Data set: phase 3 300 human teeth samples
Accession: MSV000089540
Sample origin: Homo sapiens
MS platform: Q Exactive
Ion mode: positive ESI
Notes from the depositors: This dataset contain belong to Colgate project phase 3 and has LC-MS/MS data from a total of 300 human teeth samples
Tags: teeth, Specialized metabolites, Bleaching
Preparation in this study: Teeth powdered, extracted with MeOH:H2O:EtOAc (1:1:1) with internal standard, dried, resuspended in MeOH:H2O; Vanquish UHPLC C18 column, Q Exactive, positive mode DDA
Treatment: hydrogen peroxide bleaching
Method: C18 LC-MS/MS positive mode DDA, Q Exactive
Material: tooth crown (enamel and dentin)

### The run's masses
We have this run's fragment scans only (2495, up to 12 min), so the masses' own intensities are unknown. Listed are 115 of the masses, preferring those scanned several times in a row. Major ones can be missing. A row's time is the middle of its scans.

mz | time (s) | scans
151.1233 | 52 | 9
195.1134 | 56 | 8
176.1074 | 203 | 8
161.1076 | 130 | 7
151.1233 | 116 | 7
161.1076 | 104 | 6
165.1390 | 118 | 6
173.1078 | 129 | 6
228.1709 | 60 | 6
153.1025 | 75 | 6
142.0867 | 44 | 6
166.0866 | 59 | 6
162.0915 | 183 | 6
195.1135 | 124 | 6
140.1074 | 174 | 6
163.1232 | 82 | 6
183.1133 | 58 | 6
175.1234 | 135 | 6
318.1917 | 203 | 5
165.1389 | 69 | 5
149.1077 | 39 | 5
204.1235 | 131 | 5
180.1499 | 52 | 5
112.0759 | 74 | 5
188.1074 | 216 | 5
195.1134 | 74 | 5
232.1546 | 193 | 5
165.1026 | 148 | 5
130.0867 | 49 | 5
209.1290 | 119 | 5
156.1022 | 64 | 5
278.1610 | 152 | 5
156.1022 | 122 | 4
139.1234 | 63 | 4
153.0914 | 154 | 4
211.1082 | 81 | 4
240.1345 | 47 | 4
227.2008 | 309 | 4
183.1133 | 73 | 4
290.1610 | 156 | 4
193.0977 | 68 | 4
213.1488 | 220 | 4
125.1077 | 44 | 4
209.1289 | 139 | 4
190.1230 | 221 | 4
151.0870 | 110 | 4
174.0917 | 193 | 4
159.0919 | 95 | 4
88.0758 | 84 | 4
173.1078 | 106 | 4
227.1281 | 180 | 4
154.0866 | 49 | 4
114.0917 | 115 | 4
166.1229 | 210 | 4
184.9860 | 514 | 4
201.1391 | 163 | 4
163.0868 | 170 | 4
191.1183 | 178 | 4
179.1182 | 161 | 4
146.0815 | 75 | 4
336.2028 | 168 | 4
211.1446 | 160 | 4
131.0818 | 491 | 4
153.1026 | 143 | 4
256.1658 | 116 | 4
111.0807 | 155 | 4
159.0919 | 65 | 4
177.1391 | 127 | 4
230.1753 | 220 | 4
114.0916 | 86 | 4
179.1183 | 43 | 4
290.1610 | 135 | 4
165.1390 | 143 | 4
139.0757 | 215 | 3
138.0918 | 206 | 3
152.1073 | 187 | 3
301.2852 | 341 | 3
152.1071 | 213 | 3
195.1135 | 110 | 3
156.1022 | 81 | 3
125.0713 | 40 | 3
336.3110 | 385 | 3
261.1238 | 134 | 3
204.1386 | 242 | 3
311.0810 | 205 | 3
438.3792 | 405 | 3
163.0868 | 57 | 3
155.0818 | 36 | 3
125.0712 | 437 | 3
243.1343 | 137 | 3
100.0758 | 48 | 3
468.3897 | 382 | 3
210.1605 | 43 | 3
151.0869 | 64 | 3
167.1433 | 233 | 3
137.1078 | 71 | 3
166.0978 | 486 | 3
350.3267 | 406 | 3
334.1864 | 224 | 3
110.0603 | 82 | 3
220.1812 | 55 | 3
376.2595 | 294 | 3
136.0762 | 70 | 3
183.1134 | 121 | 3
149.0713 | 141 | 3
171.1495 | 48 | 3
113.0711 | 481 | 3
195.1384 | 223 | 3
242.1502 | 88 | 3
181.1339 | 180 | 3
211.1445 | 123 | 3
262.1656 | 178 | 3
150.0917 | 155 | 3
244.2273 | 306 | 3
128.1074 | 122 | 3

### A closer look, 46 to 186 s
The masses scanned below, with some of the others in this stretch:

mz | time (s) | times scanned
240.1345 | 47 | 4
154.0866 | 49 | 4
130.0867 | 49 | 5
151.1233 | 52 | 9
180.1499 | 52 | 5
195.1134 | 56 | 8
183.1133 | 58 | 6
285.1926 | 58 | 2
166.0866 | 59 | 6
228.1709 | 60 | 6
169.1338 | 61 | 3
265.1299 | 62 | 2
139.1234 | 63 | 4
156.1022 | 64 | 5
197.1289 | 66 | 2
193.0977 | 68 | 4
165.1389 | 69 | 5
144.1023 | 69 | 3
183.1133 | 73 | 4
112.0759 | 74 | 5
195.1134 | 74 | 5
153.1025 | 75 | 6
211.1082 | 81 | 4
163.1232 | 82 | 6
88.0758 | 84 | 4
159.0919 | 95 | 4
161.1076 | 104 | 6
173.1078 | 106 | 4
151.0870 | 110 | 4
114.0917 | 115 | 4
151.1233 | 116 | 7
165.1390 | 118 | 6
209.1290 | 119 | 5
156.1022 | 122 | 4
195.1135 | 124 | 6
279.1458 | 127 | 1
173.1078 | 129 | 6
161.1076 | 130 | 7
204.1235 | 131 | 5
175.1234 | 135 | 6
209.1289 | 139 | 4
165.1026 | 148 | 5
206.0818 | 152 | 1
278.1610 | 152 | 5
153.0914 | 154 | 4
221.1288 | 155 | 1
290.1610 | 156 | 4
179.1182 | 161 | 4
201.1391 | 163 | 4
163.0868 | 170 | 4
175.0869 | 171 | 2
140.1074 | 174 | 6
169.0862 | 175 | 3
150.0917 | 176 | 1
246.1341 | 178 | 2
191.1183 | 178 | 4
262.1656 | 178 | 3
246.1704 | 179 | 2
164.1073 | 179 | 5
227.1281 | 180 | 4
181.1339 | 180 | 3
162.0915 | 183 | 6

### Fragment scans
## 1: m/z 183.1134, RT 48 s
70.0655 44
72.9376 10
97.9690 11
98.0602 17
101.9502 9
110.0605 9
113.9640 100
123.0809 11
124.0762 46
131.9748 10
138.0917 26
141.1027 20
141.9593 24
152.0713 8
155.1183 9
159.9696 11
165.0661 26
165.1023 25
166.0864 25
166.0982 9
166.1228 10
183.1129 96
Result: Ion formula probably C9H15N2O2+. This scan alone may not settle the call.
Fragment ions:
- m/z 70.0655 C4H8N+
- m/z 98.0602 C5H8NO+ (loss of C4H7NO)
- m/z 110.0605 C6H8NO+ (loss of C3H7NO)
- m/z 123.0809 C8H11O+ (loss of CH4N2O)
- m/z 124.0762 C7H10NO+ (loss of C2H5NO)
- m/z 138.0917 C8H12NO+ (loss of CH3NO)
- m/z 141.1027 C7H13N2O+ (loss of C2H2O)
- m/z 152.0713 C8H10NO2+ (loss of CH5N)
- m/z 155.1183 C8H15N2O+ (loss of CO)
- m/z 165.1023 C9H13N2O+ (loss of H2O)
- m/z 166.0864 C9H12NO2+ (loss of NH3)
- m/z 183.1129 C9H15N2O2+ (precursor)

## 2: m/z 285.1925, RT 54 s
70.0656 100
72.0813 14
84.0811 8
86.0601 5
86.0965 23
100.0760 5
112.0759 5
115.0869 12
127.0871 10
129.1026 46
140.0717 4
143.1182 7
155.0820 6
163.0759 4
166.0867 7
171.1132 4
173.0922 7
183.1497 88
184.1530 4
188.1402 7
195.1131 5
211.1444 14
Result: Tentative: Melanostatin (C13H24N4O3, [M+H]+), CC(C)CC(NC(=O)C1CCCN1)C(=O)NCC(N)=O, or a close isomer. (Carboxylic acids and derivatives).
Fragment ions:
- m/z 70.0656 C4H8N+
- m/z 86.0965 C5H12N+
- m/z 143.1182 C7H15N2O+
- m/z 171.1132 C8H15N2O2+
- m/z 183.1497 C10H19N2O+
- m/z 188.1402 C8H18N3O2+ (loss of C5H7NO)
- m/z 211.1444 C11H19N2O2+ (loss of C2H6N2O)

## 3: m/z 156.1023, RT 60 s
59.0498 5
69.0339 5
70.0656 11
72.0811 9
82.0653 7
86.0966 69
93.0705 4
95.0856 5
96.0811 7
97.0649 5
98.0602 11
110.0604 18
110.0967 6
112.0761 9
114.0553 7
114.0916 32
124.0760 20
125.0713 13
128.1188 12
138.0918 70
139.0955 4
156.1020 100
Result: Likely formula C8H13NO2 ([M+H]+, ion C8H14NO2+).
Fragment ions:
- m/z 59.0498 C3H7O+ (loss of C5H7NO)
- m/z 69.0339 C4H5O+ (loss of C4H9NO)
- m/z 70.0656 C4H8N+ (loss of C4H6O2)
- m/z 72.0811 C4H10N+ (loss of C4H4O2)
- m/z 82.0653 C5H8N+ (loss of C3H6O2)
- m/z 86.0966 C5H12N+ (loss of C3H2O2)
- m/z 93.0705 C7H9+ (loss of CH5NO2)
- m/z 95.0856 C7H11+ (loss of CH3NO2)
- m/z 96.0811 C6H10N+ (loss of C2H4O2)
- m/z 97.0649 C6H9O+ (loss of C2H5NO)
- m/z 98.0602 C5H8NO+ (loss of C3H6O)
- m/z 110.0604 C6H8NO+ (loss of C2H6O)
- m/z 110.0967 C7H12N+ (loss of CH2O2)
- m/z 112.0761 C6H10NO+ (loss of C2H4O)
- m/z 114.0553 C5H8NO2+ (loss of C3H6)
- m/z 114.0916 C6H12NO+ (loss of C2H2O)
- m/z 124.0760 C7H10NO+ (loss of CH4O)
- m/z 138.0918 C8H12NO+ (loss of H2O)
- m/z 156.1020 C8H14NO2+ (precursor)

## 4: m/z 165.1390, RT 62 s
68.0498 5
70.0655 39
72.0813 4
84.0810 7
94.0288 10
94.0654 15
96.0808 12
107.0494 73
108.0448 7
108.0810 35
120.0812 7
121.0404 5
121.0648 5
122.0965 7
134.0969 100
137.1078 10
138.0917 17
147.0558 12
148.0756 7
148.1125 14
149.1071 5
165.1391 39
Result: The ion is C10H17N2+.
Structure candidates for C10H16N2 [M+H]+, most likely first:
- 0.10 1-methyl-2-(1-methylpyrrolidin-2-yl)pyrrole, CN1CCCC1c1cccn1C
- 0.90 something else
Fragment ions:
- m/z 68.0498 C4H6N+ (loss of C6H11N)
- m/z 70.0655 C4H8N+ (loss of C6H9N)
- m/z 72.0813 C4H10N+ (loss of C6H7N)
- m/z 84.0810 C5H10N+ (loss of C5H7N)
- m/z 94.0654 C6H8N+ (loss of C4H9N)
- m/z 96.0808 C6H10N+ (loss of C4H7N)
- m/z 108.0810 C7H10N+ (loss of C3H7N)
- m/z 120.0812 C8H10N+ (loss of C2H7N)
- m/z 122.0965 C8H12N+ (loss of C2H5N)
- m/z 134.0969 C9H12N+ (loss of CH5N)
- m/z 137.1078 C8H13N2+ (loss of C2H4)
- m/z 148.1125 C10H14N+ (loss of NH3)
- m/z 149.1071 C9H13N2+ (loss of CH4)
- m/z 165.1391 C10H17N2+ (precursor)

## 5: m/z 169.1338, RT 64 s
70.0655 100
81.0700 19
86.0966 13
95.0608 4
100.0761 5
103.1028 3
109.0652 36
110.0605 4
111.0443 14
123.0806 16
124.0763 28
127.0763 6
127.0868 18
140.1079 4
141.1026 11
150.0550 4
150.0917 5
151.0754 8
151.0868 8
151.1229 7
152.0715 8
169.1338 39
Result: The ion is C9H17N2O+.
Fragment ions:
- m/z 70.0655 C4H8N+ (loss of C5H9NO)
- m/z 81.0700 C6H9+ (loss of C3H8N2O)
- m/z 86.0966 C5H12N+ (loss of C4H5NO)
- m/z 100.0761 C5H10NO+ (loss of C4H7N)
- m/z 109.0652 C7H9O+ (loss of C2H8N2)
- m/z 110.0605 C6H8NO+ (loss of C3H9N)
- m/z 123.0806 C8H11O+ (loss of CH6N2)
- m/z 124.0763 C7H10NO+ (loss of C2H7N)
- m/z 127.0868 C6H11N2O+ (loss of C3H6)
- m/z 141.1026 C7H13N2O+ (loss of C2H4)
- m/z 151.1229 C9H15N2+ (loss of H2O)
- m/z 169.1338 C9H17N2O+ (precursor)

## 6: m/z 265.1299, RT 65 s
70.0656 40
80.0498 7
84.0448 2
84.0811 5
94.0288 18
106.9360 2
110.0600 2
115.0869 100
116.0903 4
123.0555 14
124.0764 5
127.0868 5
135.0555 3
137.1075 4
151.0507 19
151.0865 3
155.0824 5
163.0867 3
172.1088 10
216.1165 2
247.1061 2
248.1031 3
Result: Likely formula C12H16N4O3 ([M+H]+, ion C12H17N4O3+). Likely class: Carboxylic acids and derivatives.
Fragment ions:
- m/z 70.0656 C4H8N+
- m/z 80.0498 C5H6N+
- m/z 84.0811 C5H10N+
- m/z 94.0288 C5H4NO+
- m/z 115.0869 C5H11N2O+
- m/z 123.0555 C6H7N2O+
- m/z 124.0764 C7H10NO+
- m/z 127.0868 C6H11N2O+
- m/z 151.0507 C7H7N2O2+
- m/z 155.0824 C7H11N2O2+
- m/z 172.1088 C7H14N3O2+ (loss of C5H3NO)

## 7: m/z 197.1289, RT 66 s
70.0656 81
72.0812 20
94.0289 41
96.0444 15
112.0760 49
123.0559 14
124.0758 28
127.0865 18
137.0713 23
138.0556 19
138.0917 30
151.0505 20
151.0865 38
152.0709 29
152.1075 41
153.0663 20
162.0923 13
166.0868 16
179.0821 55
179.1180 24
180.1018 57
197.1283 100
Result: The ion is C10H17N2O2+.
Fragment ions:
- m/z 70.0656 C4H8N+
- m/z 72.0812 C4H10N+
- m/z 94.0289 C5H4NO+
- m/z 96.0444 C5H6NO+
- m/z 112.0760 C6H10NO+ (loss of C4H7NO)
- m/z 123.0559 C6H7N2O+ (loss of C4H10O)
- m/z 124.0758 C7H10NO+ (loss of C3H7NO)
- m/z 127.0865 C6H11N2O+ (loss of C4H6O)
- m/z 137.0713 C7H9N2O+ (loss of C3H8O)
- m/z 138.0556 C7H8NO2+ (loss of C3H9N)
- m/z 138.0917 C8H12NO+ (loss of C2H5NO)
- m/z 151.0865 C8H11N2O+ (loss of C2H6O)
- m/z 152.0709 C8H10NO2+ (loss of C2H7N)
- m/z 152.1075 C9H14NO+ (loss of CH3NO)
- m/z 153.0663 C7H9N2O2+ (loss of C3H8)
- m/z 162.0923 C10H12NO+ (loss of H2O + NH3)
- m/z 166.0868 C9H12NO2+ (loss of CH5N)
- m/z 179.1180 C10H15N2O+ (loss of H2O)
- m/z 180.1018 C10H14NO2+ (loss of NH3)
- m/z 197.1283 C10H17N2O2+ (precursor)

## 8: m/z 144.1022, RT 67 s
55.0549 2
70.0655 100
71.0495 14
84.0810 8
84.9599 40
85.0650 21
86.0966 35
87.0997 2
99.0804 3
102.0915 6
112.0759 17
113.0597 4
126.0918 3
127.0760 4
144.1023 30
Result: The ion is C7H14NO2+.
Fragment ions:
- m/z 70.0655 C4H8N+ (loss of C3H6O2)
- m/z 71.0495 C4H7O+ (loss of C3H7NO)
- m/z 84.0810 C5H10N+ (loss of C2H4O2)
- m/z 85.0650 C5H9O+ (loss of C2H5NO)
- m/z 86.0966 C5H12N+ (loss of C2H2O2)
- m/z 102.0915 C5H12NO+ (loss of C2H2O)
- m/z 112.0759 C6H10NO+ (loss of CH4O)
- m/z 144.1023 C7H14NO2+ (precursor)

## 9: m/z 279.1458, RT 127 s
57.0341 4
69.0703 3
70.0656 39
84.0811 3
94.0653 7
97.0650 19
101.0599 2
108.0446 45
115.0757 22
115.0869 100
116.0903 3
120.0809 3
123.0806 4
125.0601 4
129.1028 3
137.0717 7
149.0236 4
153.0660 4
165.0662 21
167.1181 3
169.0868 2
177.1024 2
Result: Likely formula C13H18N4O3 ([M+H]+, ion C13H19N4O3+).
Structure candidates for C13H18N4O3 [M+H]+, most likely first:
- 0.17 Cn1cccc1C(=O)NCC(=O)N1CCCC1C(N)=O (in silico)
- 0.83 something else
Fragment ions:
- m/z 70.0656 C4H8N+
- m/z 94.0653 C6H8N+
- m/z 97.0650 C6H9O+
- m/z 108.0446 C6H6NO+
- m/z 115.0757 C6H11O2+
- m/z 115.0869 C5H11N2O+
- m/z 123.0806 C8H11O+
- m/z 137.0717 C7H9N2O+
- m/z 149.0236 C8H5O3+
- m/z 165.0662 C8H9N2O2+

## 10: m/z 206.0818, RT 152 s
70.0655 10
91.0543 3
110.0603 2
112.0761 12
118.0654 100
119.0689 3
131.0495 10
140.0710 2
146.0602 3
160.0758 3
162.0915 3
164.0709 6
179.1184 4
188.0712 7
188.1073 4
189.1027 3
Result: Likely formula C11H11NO3 ([M+H]+, ion C11H12NO3+).
Fragment ions:
- m/z 70.0655 C4H8N+
- m/z 118.0654 C8H8N+ (loss of C3H4O3)
- m/z 131.0495 C9H7O+ (loss of C2H5NO2)
- m/z 164.0709 C9H10NO2+ (loss of C2H2O)
- m/z 188.0712 C11H10NO2+ (loss of H2O)

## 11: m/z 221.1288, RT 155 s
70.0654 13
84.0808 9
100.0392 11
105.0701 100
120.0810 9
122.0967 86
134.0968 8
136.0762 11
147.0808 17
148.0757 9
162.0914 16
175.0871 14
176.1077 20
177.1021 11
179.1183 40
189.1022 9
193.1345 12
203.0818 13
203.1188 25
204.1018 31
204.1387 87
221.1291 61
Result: Likely formula C12H16N2O2 ([M+H]+, ion C12H17N2O2+).
Fragment ions:
- m/z 70.0654 C4H8N+
- m/z 84.0808 C5H10N+
- m/z 100.0392 C4H6NO2+
- m/z 105.0701 C8H9+
- m/z 120.0810 C8H10N+
- m/z 122.0967 C8H12N+ (loss of C4H5NO2)
- m/z 134.0968 C9H12N+ (loss of C3H5NO2)
- m/z 136.0762 C8H10NO+ (loss of C4H7NO)
- m/z 147.0808 C10H11O+ (loss of C2H6N2O)
- m/z 148.0757 C9H10NO+ (loss of C3H7NO)
- m/z 162.0914 C10H12NO+ (loss of C2H5NO)
- m/z 175.0871 C10H11N2O+ (loss of C2H6O)
- m/z 176.1077 C11H14NO+ (loss of CH3NO)
- m/z 177.1021 C10H13N2O+ (loss of C2H4O)
- m/z 179.1183 C10H15N2O+ (loss of C2H2O)
- m/z 189.1022 C11H13N2O+ (loss of CH4O)
- m/z 193.1345 C11H17N2O+ (loss of CO)
- m/z 203.1188 C12H15N2O+ (loss of H2O)
- m/z 204.1018 C12H14NO2+ (loss of NH3)
- m/z 221.1291 C12H17N2O2+ (precursor)

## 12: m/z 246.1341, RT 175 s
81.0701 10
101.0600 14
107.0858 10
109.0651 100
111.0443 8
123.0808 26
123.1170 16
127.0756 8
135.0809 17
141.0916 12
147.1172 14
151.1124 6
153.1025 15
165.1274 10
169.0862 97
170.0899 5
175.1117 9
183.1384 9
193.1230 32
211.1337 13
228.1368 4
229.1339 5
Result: Likely formula C11H16O5 ([M+NH4]+, ion C11H20NO5+).
Fragment ions:
- m/z 81.0701 C6H9+
- m/z 101.0600 C5H9O2+
- m/z 107.0858 C8H11+
- m/z 109.0651 C7H9O+
- m/z 111.0443 C6H7O2+
- m/z 123.0808 C8H11O+
- m/z 123.1170 C9H15+
- m/z 127.0756 C7H11O2+
- m/z 135.0809 C9H11O+
- m/z 141.0916 C8H13O2+
- m/z 151.1124 C10H15O+ (loss of CH5NO4)
- m/z 169.0862 C9H13O3+ (loss of C2H7NO2)

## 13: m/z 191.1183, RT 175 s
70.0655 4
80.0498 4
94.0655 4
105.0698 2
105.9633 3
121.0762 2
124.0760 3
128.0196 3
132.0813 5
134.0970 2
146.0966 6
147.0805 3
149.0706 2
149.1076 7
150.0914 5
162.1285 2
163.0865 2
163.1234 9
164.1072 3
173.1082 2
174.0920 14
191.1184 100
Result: Ion formula probably C11H15N2O+.
Fragment ions:
- m/z 70.0655 C4H8N+
- m/z 80.0498 C5H6N+
- m/z 94.0655 C6H8N+ (loss of C5H7NO)
- m/z 105.0698 C8H9+ (loss of C3H6N2O)
- m/z 121.0762 C7H9N2+ (loss of C4H6O)
- m/z 124.0760 C7H10NO+ (loss of C4H5N)
- m/z 132.0813 C9H10N+ (loss of C2H5NO)
- m/z 134.0970 C9H12N+ (loss of C2H3NO)
- m/z 146.0966 C10H12N+ (loss of CH3NO)
- m/z 147.0805 C10H11O+ (loss of CH4N2)
- m/z 149.0706 C8H9N2O+ (loss of C3H6)
- m/z 149.1076 C9H13N2+ (loss of C2H2O)
- m/z 150.0914 C9H12NO+ (loss of C2H3N)
- m/z 163.0865 C9H11N2O+ (loss of C2H4)
- m/z 163.1234 C10H15N2+ (loss of CO)
- m/z 164.1072 C10H14NO+ (loss of HCN)
- m/z 173.1082 C11H13N2+ (loss of H2O)
- m/z 174.0920 C11H12NO+ (loss of NH3)
- m/z 191.1184 C11H15N2O+ (precursor)

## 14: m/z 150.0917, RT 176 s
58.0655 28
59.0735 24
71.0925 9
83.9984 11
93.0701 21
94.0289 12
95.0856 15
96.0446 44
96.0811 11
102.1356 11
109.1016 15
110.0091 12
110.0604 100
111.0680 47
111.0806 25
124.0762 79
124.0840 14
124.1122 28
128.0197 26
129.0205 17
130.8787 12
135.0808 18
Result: The ion is C9H12NO+.
Fragment ions:
- m/z 58.0655 C3H8N+ (loss of C6H4O)
- m/z 93.0701 C7H9+ (loss of C2H3NO)
- m/z 94.0289 C5H4NO+ (loss of C4H8)
- m/z 95.0856 C7H11+ (loss of C2HNO)
- m/z 96.0446 C5H6NO+ (loss of C4H6)
- m/z 96.0811 C6H10N+ (loss of C3H2O)
- m/z 110.0604 C6H8NO+ (loss of C3H4)
- m/z 111.0806 C7H11O+ (loss of C2HN)
- m/z 124.0762 C7H10NO+ (loss of C2H2)

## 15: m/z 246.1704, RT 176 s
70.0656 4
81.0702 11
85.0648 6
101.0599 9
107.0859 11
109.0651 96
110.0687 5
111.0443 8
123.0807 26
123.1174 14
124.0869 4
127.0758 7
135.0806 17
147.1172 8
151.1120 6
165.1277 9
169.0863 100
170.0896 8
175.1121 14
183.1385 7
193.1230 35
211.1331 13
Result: The ion is C12H24NO4+.
Fragment ions:
- m/z 81.0702 C6H9+
- m/z 85.0648 C5H9O+
- m/z 101.0599 C5H9O2+
- m/z 107.0859 C8H11+
- m/z 109.0651 C7H9O+
- m/z 111.0443 C6H7O2+
- m/z 123.0807 C8H11O+
- m/z 123.1174 C9H15+
- m/z 127.0758 C7H11O2+
- m/z 135.0806 C9H11O+
- m/z 147.1172 C11H15+
- m/z 151.1120 C10H15O+
- m/z 165.1277 C11H17O+
- m/z 169.0863 C9H13O3+
- m/z 175.1121 C12H15O+
- m/z 183.1385 C11H19O2+ (loss of CH5NO2)
- m/z 193.1230 C12H17O2+ (loss of 2 H2O + NH3)
- m/z 211.1331 C12H19O3+ (loss of H2O + NH3)

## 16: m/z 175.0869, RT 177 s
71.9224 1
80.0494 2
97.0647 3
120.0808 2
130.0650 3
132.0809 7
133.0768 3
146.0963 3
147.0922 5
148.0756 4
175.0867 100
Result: The ion is C10H11N2O+.
Fragment ions:
- m/z 80.0494 C5H6N+ (loss of C5H5NO)
- m/z 97.0647 C6H9O+ (loss of C4H2N2)
- m/z 120.0808 C8H10N+ (loss of C2HNO)
- m/z 130.0650 C9H8N+ (loss of CH3NO)
- m/z 132.0809 C9H10N+ (loss of HNCO)
- m/z 133.0768 C8H9N2+ (loss of C2H2O)
- m/z 147.0922 C9H11N2+ (loss of CO)
- m/z 148.0756 C9H10NO+ (loss of HCN)
- m/z 175.0867 C10H11N2O+ (precursor)

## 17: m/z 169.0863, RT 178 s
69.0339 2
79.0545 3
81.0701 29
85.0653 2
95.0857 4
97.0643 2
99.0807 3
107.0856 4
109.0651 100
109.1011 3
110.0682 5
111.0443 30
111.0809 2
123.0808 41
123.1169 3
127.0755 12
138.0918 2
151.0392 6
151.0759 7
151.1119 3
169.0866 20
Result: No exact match. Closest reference: 4-hydroxy-3-methylbenzoic acid, Cc1cc(C(=O)O)ccc1O ([M+H]+ 153.0546), shifted by +16.0313 (+CH4). That gives C9H12O3 ([M+H]+). The formula is firmer than the structure.
Fragment ions:
- m/z 79.0545 C6H7+ (loss of C3H6O3)
- m/z 81.0701 C6H9+ (loss of C3H4O3)
- m/z 95.0857 C7H11+ (loss of C2H2O3)
- m/z 107.0856 C8H11+ (loss of CH2O3)
- m/z 109.0651 C7H9O+ (loss of C2H4O2)
- m/z 111.0443 C6H7O2+ (loss of C3H6O)
- m/z 111.0809 C7H11O+ (loss of C2H2O2)
- m/z 123.0808 C8H11O+ (loss of CH2O2)
- m/z 127.0755 C7H11O2+ (loss of C2H2O)
- m/z 151.0759 C9H11O2+ (loss of H2O)
- m/z 169.0866 C9H13O3+ (precursor)

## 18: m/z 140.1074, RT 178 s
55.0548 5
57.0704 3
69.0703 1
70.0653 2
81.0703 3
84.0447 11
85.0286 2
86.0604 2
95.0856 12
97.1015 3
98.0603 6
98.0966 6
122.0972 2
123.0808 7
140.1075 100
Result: The ion is C8H14NO+.
Fragment ions:
- m/z 55.0548 C4H7+ (loss of C4H7NO)
- m/z 57.0704 C4H9+ (loss of C4H5NO)
- m/z 69.0703 C5H9+ (loss of C3H5NO)
- m/z 70.0653 C4H8N+ (loss of C4H6O)
- m/z 81.0703 C6H9+ (loss of C2H5NO)
- m/z 84.0447 C4H6NO+ (loss of C4H8)
- m/z 86.0604 C4H8NO+ (loss of C4H6)
- m/z 95.0856 C7H11+ (loss of CH3NO)
- m/z 97.1015 C7H13+ (loss of HNCO)
- m/z 98.0603 C5H8NO+ (loss of C3H6)
- m/z 98.0966 C6H12N+ (loss of C2H2O)
- m/z 122.0972 C8H12N+ (loss of H2O)
- m/z 123.0808 C8H11O+ (loss of NH3)
- m/z 140.1075 C8H14NO+ (precursor)

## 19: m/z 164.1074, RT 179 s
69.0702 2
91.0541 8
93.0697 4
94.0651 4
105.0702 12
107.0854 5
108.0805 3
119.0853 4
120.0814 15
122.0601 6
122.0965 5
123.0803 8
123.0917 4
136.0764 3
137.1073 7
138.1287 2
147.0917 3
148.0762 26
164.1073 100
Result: The ion is C10H14NO+.
Fragment ions:
- m/z 69.0702 C5H9+ (loss of C5H5NO)
- m/z 91.0541 C7H7+ (loss of C3H7NO)
- m/z 93.0697 C7H9+ (loss of C3H5NO)
- m/z 94.0651 C6H8N+ (loss of C4H6O)
- m/z 105.0702 C8H9+ (loss of C2H5NO)
- m/z 107.0854 C8H11+ (loss of C2H3NO)
- m/z 108.0805 C7H10N+ (loss of C3H4O)
- m/z 119.0853 C9H11+ (loss of CH3NO)
- m/z 120.0814 C8H10N+ (loss of C2H4O)
- m/z 122.0601 C7H8NO+ (loss of C3H6)
- m/z 122.0965 C8H12N+ (loss of C2H2O)
- m/z 123.0803 C8H11O+ (loss of C2H3N)
- m/z 136.0764 C8H10NO+ (loss of C2H4)
- m/z 148.0762 C9H10NO+ (loss of CH4)
- m/z 164.1073 C10H14NO+ (precursor)

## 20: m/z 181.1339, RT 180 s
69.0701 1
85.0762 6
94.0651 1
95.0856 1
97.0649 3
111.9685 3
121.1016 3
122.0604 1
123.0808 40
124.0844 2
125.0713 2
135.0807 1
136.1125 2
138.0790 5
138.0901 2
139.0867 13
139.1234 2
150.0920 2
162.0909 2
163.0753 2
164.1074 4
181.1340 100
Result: The ion is C10H17N2O+.
Fragment ions:
- m/z 85.0762 C4H9N2+ (loss of C6H8O)
- m/z 97.0649 C6H9O+ (loss of C4H8N2)
- m/z 121.1016 C9H13+ (loss of CH4N2O)
- m/z 123.0808 C8H11O+ (loss of C2H6N2)
- m/z 125.0713 C6H9N2O+ (loss of C4H8)
- m/z 136.1125 C9H14N+ (loss of CH3NO)
- m/z 138.0790 C7H10N2O+•
- m/z 139.0867 C7H11N2O+ (loss of C3H6)
- m/z 139.1234 C8H15N2+ (loss of C2H2O)
- m/z 164.1074 C10H14NO+ (loss of NH3)
- m/z 181.1340 C10H17N2O+ (precursor)

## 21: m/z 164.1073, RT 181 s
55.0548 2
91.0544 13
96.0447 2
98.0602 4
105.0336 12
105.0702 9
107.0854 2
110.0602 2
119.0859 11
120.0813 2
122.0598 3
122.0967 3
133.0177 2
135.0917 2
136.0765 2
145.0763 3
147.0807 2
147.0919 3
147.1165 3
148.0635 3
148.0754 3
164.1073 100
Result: Likely formula C10H13NO ([M+H]+, ion C10H14NO+).
Structure candidates for C10H13NO [M+H]+, most likely first:
- 0.10 Formetorex, CC(Cc1ccccc1)NC=O
- 0.90 something else
Fragment ions:
- m/z 55.0548 C4H7+
- m/z 91.0544 C7H7+ (loss of C3H7NO)
- m/z 96.0447 C5H6NO+ (loss of C5H8)
- m/z 98.0602 C5H8NO+ (loss of C5H6)
- m/z 105.0336 C7H5O+ (loss of C3H9N)
- m/z 105.0702 C8H9+ (loss of C2H5NO)
- m/z 107.0854 C8H11+ (loss of C2H3NO)
- m/z 110.0602 C6H8NO+ (loss of C4H6)
- m/z 119.0859 C9H11+ (loss of CH3NO)
- m/z 120.0813 C8H10N+ (loss of C2H4O)
- m/z 122.0598 C7H8NO+ (loss of C3H6)
- m/z 122.0967 C8H12N+ (loss of C2H2O)
- m/z 136.0765 C8H10NO+ (loss of C2H4)
- m/z 147.0807 C10H11O+ (loss of NH3)
- m/z 148.0754 C9H10NO+ (loss of CH4)
- m/z 164.1073 C10H14NO+ (precursor)

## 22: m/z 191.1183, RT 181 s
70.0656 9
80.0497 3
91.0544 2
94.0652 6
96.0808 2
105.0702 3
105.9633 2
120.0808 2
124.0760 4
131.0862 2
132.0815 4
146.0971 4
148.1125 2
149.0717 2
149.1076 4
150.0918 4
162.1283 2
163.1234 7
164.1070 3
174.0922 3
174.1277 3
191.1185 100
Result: The ion is C11H15N2O+.
Fragment ions:
- m/z 70.0656 C4H8N+
- m/z 80.0497 C5H6N+
- m/z 91.0544 C7H7+
- m/z 94.0652 C6H8N+ (loss of C5H7NO)
- m/z 96.0808 C6H10N+ (loss of C5H5NO)
- m/z 105.0702 C8H9+ (loss of C3H6N2O)
- m/z 120.0808 C8H10N+ (loss of C3H5NO)
- m/z 124.0760 C7H10NO+ (loss of C4H5N)
- m/z 131.0862 C10H11+ (loss of CH4N2O)
- m/z 132.0815 C9H10N+ (loss of C2H5NO)
- m/z 146.0971 C10H12N+ (loss of CH3NO)
- m/z 148.1125 C10H14N+ (loss of HNCO)
- m/z 149.0717 C8H9N2O+ (loss of C3H6)
- m/z 149.1076 C9H13N2+ (loss of C2H2O)
- m/z 150.0918 C9H12NO+ (loss of C2H3N)
- m/z 163.1234 C10H15N2+ (loss of CO)
- m/z 164.1070 C10H14NO+ (loss of HCN)
- m/z 174.0922 C11H12NO+ (loss of NH3)
- m/z 191.1185 C11H15N2O+ (precursor)

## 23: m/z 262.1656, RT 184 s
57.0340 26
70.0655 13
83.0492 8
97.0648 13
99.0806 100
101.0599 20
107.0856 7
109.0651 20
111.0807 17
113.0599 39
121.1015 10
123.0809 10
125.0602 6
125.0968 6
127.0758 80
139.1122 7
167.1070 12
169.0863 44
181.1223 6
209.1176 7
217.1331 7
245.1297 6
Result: Likely formula C12H20O5 ([M+NH4]+, ion C12H24NO5+).
Fragment ions:
- m/z 57.0340 C3H5O+
- m/z 83.0492 C5H7O+
- m/z 97.0648 C6H9O+
- m/z 99.0806 C6H11O+
- m/z 101.0599 C5H9O2+
- m/z 107.0856 C8H11+
- m/z 109.0651 C7H9O+
- m/z 111.0807 C7H11O+
- m/z 113.0599 C6H9O2+
- m/z 121.1015 C9H13+
- m/z 123.0809 C8H11O+
- m/z 125.0602 C7H9O2+
- m/z 125.0968 C8H13O+
- m/z 127.0758 C7H11O2+
- m/z 139.1122 C9H15O+
- m/z 167.1070 C10H15O2+
- m/z 169.0863 C9H13O3+
- m/z 181.1223 C11H17O2+
- m/z 209.1176 C12H17O3+ (loss of 2 H2O + NH3)

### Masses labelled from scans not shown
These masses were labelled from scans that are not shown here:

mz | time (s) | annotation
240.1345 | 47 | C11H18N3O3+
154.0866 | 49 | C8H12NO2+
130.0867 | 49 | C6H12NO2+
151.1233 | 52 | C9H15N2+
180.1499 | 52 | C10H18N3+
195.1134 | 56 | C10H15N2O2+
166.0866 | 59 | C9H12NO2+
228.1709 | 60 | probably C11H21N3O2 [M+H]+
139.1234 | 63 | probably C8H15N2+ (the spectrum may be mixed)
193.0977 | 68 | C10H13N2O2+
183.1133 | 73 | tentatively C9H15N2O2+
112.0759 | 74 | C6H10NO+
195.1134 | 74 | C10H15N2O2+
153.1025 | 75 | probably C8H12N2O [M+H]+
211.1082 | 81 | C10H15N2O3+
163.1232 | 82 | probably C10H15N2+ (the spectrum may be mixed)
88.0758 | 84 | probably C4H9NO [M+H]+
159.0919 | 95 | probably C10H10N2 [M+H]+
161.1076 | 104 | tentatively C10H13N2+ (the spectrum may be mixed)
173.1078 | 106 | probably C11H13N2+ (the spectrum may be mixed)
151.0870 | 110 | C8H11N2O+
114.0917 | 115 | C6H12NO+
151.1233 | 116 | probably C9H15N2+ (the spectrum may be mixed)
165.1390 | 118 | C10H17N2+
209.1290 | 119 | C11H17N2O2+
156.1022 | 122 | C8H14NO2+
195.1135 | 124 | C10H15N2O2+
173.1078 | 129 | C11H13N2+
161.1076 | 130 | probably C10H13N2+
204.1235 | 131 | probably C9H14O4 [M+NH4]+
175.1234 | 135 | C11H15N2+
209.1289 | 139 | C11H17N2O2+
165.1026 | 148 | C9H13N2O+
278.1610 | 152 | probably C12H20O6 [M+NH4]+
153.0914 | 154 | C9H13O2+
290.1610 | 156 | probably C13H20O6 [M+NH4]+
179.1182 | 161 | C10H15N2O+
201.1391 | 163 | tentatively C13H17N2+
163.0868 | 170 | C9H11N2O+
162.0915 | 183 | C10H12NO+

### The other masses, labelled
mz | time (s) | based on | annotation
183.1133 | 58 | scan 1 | tentatively C9H15N2O2+
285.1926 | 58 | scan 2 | tentatively Melanostatin or an isomer, C13H24N4O3 [M+H]+
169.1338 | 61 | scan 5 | C9H17N2O+
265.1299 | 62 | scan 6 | probably C12H16N4O3 [M+H]+
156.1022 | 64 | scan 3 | probably C8H13NO2 [M+H]+
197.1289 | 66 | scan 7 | C10H17N2O2+
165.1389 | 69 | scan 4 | C10H17N2+
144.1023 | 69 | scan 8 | C7H14NO2+
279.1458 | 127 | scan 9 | probably C13H18N4O3 [M+H]+
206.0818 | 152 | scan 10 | probably C11H11NO3 [M+H]+
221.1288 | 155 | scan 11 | probably C12H16N2O2 [M+H]+
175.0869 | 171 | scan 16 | C10H11N2O+
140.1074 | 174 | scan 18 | C8H14NO+
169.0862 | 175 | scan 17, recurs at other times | probably C9H12O3 [M+H]+ (perhaps background, or a peak's tail)
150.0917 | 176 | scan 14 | C9H12NO+
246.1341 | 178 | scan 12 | probably C11H16O5 [M+NH4]+
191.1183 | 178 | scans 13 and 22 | tentatively C11H15N2O+
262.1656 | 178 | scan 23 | probably C12H20O5 [M+NH4]+
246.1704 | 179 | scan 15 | C12H24NO4+
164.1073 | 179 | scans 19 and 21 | probably C10H13NO [M+H]+
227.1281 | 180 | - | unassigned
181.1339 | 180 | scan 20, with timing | probably [M+NH4]+ of the molecule that gives 164.1073 (C10H13NO)

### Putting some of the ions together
- At 179 s, 2 masses probably come from one molecule, C10H13NO: 164.1073 [M+H]+ and 181.1339 [M+NH4]+.